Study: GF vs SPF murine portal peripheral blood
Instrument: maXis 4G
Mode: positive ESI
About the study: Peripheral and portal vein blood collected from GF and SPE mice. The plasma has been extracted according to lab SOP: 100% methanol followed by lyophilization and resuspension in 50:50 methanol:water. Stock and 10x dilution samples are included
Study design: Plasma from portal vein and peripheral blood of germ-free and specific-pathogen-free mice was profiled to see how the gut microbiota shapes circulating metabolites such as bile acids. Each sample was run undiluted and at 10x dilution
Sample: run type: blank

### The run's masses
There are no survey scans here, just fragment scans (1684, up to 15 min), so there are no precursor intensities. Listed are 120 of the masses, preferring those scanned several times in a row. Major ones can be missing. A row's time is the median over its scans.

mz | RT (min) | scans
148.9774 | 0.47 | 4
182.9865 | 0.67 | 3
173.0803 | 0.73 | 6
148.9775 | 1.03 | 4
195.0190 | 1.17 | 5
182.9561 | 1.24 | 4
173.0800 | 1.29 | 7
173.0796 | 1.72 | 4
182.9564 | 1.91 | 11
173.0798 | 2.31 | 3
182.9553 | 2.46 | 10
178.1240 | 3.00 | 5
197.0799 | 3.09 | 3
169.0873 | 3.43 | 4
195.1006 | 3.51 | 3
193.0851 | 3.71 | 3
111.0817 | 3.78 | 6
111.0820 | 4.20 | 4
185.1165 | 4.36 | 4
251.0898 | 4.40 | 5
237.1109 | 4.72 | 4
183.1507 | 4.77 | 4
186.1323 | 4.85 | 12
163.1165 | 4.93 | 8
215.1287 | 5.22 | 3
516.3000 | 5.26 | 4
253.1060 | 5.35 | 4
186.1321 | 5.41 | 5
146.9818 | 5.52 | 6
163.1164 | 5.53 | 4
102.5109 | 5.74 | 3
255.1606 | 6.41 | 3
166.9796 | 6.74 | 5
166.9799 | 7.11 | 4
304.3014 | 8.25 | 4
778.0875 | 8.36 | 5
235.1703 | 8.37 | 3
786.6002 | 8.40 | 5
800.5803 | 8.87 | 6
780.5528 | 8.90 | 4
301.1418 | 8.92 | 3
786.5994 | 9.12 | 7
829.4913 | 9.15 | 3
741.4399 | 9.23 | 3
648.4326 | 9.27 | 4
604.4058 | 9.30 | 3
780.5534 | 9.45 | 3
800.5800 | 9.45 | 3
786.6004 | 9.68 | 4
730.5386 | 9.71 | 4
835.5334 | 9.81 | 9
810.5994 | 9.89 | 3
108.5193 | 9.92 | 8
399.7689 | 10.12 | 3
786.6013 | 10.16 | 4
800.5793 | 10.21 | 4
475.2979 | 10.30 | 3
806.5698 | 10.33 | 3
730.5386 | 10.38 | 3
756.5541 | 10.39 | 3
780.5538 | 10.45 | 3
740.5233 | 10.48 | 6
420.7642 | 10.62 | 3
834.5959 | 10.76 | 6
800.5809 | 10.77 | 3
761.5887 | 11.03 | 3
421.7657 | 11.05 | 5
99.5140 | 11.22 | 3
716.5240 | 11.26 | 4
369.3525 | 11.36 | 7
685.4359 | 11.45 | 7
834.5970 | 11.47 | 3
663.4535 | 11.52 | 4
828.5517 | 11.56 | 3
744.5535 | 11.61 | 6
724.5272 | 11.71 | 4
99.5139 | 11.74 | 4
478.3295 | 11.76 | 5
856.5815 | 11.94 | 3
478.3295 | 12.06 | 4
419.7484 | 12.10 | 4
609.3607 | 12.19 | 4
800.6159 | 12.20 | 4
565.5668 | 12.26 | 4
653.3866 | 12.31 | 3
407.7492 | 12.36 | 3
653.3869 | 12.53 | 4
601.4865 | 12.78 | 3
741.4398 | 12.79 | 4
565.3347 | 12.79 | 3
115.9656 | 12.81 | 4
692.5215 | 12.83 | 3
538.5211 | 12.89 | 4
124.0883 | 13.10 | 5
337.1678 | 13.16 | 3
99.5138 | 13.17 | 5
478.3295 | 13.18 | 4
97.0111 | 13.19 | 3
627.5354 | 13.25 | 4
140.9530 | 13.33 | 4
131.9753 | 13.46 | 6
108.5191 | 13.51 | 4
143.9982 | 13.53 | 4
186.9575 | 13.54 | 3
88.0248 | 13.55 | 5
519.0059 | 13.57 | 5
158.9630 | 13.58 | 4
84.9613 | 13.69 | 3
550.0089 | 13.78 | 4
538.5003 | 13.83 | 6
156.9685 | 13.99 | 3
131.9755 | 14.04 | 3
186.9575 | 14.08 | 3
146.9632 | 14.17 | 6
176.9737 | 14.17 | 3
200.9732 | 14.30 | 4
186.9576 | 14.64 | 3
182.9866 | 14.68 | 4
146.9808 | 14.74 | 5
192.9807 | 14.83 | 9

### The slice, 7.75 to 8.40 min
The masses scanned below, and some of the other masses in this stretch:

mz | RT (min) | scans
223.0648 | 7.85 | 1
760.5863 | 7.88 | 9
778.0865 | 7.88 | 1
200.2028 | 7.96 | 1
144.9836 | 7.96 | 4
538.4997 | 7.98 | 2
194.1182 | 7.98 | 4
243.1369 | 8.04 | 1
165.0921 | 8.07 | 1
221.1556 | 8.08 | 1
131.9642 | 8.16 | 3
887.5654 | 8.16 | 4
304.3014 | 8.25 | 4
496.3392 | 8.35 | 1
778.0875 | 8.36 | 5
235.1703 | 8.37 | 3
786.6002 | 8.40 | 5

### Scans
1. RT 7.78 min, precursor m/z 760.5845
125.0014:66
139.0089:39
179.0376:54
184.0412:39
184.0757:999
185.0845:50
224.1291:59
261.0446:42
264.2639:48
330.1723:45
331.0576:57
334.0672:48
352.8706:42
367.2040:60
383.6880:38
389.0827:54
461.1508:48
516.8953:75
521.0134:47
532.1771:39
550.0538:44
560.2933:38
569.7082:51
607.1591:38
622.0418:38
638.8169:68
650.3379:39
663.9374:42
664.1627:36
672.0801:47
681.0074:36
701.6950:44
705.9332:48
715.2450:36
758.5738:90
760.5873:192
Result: Level 3: PC 34:1 | C42H82NO8P | [M+H]+.
Peak formulas, by exact mass:
- m/z 760.5873 C42H83NO8P+ precursor
- m/z 224.1291 C12H18NO3+
- m/z 184.0757 C5H15NO4P+
- m/z 125.0014 C2H6O4P+

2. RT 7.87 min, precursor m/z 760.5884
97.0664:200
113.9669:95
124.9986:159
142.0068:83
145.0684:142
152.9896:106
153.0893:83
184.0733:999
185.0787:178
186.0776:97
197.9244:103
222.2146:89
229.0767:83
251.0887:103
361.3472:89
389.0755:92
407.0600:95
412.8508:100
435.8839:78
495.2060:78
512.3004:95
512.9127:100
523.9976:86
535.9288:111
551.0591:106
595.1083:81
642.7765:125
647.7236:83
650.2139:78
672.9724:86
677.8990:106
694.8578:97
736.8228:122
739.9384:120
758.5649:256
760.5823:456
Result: Level 3: PC 34:1 | C42H82NO8P | [M+H]+.
Peak formulas, by exact mass:
- m/z 97.0664 C6H9O+

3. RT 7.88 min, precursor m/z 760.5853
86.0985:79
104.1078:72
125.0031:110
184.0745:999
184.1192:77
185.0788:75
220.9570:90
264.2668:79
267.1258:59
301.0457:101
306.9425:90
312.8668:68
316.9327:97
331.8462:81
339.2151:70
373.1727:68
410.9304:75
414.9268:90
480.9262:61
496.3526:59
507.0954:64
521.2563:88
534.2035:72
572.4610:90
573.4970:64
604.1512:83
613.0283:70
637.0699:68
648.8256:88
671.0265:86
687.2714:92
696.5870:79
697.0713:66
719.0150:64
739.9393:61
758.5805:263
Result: phosphatidylcholine; PC 34:1; C42H82NO8P; [M+H]+.
Peak formulas, by exact mass:
- m/z 339.2151 C26H27+
- m/z 267.1258 C14H19O5+
- m/z 184.0745 C5H15NO4P+
- m/z 104.1078 C5H14NO+

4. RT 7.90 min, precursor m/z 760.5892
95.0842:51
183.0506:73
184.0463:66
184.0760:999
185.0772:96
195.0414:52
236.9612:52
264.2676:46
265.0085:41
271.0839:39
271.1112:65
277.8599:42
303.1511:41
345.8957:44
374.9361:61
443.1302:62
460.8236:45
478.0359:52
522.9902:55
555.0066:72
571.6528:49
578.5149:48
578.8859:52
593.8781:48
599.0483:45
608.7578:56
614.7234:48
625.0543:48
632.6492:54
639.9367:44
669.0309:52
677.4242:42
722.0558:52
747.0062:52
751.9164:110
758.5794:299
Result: PC 34:1, C42H82NO8P, [M+H]+; phosphatidylcholine by its class-specific fragments.
Peak formulas, by exact mass:
- m/z 271.1112 C13H20O4P+

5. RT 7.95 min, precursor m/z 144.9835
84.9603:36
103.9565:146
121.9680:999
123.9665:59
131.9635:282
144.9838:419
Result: Ion formula probably C5H2N2NaS+. The call may need more than this one scan. Much of the strong signal is not assigned to this ion.

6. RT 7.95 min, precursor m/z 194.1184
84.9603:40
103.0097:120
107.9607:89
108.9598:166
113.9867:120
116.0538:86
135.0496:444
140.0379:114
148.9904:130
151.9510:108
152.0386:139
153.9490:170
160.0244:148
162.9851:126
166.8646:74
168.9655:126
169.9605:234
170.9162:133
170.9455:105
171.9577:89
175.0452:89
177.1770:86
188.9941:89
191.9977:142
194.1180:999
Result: Ion formula probably C11H16NO2+. This scan alone may not settle the call. Much of the strong signal is not assigned to this ion.

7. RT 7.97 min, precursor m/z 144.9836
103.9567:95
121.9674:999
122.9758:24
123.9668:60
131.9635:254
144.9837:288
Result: Ion formula probably C5H2N2NaS+. The call may need more than this one scan. Much of the strong signal is not assigned to this ion.

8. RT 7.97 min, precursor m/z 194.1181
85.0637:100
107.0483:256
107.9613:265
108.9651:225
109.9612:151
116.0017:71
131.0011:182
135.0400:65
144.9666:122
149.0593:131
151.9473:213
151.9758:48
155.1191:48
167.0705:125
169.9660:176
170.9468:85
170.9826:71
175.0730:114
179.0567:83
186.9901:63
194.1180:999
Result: Ion formula probably C11H16NO2+. This scan alone may not settle the call. Much of the strong signal is not assigned to this ion.

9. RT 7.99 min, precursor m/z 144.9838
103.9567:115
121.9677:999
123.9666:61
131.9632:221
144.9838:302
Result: Ion formula probably C5H2N2NaS+. The call may need more than this one scan. Much of the strong signal is not assigned to this ion.

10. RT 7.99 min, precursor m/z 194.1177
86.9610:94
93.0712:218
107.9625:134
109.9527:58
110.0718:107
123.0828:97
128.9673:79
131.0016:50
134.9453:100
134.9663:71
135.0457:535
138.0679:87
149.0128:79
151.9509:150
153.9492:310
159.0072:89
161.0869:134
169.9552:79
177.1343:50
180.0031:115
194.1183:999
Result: Ion formula probably C11H16NO2+.

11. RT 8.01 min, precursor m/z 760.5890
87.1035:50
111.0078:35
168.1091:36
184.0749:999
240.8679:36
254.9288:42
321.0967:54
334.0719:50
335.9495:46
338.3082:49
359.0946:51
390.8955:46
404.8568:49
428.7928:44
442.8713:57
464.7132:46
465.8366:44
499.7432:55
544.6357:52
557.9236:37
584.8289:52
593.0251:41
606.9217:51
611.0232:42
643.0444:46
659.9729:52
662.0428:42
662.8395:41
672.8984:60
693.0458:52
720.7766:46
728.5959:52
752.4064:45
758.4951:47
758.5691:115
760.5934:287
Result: PC 34:1, C42H82NO8P, [M+H]+; phosphatidylcholine by its class-specific fragments.
Peak formulas, by exact mass:
- m/z 760.5934 C42H83NO8P+ precursor
- m/z 338.3082 C21H40NO2+
- m/z 184.0749 C5H15NO4P+

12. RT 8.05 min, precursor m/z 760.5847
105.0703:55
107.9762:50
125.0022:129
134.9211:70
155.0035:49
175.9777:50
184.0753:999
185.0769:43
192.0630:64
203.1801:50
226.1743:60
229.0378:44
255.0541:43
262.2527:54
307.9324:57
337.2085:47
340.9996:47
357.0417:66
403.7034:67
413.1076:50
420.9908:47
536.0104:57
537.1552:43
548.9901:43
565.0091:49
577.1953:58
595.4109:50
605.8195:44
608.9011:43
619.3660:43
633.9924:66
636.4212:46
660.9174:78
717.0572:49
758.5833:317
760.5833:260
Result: [M+H]+ of PC 34:1, C42H82NO8P (rule-based lipid annotation). Only the total of carbons and double bonds is known.
Peak formulas, by exact mass:
- m/z 760.5833 C42H83NO8P+ precursor
- m/z 203.1801 C15H23+
- m/z 184.0753 C5H15NO4P+
- m/z 105.0703 C8H9+

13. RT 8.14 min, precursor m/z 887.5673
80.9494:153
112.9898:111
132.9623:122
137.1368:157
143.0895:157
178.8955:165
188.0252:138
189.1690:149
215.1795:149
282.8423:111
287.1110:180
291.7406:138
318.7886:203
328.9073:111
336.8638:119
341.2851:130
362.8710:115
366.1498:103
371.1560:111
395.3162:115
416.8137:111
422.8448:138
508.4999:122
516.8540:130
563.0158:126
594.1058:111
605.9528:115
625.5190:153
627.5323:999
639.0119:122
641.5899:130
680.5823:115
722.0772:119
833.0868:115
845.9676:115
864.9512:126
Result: A weak lead: PI 38:4, C47H83O13P, [M+H]+. Much of the strong signal is not assigned to this ion.

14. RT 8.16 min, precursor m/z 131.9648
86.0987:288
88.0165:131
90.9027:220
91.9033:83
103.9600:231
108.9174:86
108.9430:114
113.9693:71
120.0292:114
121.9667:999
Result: Likely inorganic or metal-containing ion. Confidence 0.80.

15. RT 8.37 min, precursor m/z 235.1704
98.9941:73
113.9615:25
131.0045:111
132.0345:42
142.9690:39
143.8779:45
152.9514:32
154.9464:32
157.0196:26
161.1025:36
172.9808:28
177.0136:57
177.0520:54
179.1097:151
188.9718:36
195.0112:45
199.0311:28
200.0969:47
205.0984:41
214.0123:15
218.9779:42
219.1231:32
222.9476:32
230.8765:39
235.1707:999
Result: Ion formula probably C15H23O2+. This scan alone may not settle the call.

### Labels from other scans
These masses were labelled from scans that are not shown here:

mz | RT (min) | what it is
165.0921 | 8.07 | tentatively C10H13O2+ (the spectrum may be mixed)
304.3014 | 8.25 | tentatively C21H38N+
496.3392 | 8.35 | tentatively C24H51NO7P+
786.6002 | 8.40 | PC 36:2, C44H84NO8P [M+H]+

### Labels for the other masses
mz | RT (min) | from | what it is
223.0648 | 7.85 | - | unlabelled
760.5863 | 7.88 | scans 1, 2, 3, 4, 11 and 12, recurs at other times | PC 34:1, C42H82NO8P [M+H]+ (perhaps background, or a peak's tail)
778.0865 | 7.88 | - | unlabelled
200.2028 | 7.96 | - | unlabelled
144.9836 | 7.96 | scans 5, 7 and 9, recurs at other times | tentatively C5H2N2NaS+ (the spectrum may be mixed) (perhaps background, or a peak's tail)
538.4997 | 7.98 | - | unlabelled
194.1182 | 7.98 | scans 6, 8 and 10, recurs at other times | tentatively C11H16NO2+ (the spectrum may be mixed) (perhaps background, or a peak's tail)
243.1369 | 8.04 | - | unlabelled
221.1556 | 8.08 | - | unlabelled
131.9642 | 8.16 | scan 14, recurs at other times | probably an inorganic or metal-containing ion (perhaps background, or a peak's tail)
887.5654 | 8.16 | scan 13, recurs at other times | tentatively PI 38:4, C47H83O13P [M+H]+ (the spectrum may be mixed) (perhaps background, or a peak's tail)
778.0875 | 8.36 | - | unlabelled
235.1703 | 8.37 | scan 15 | tentatively C15H23O2+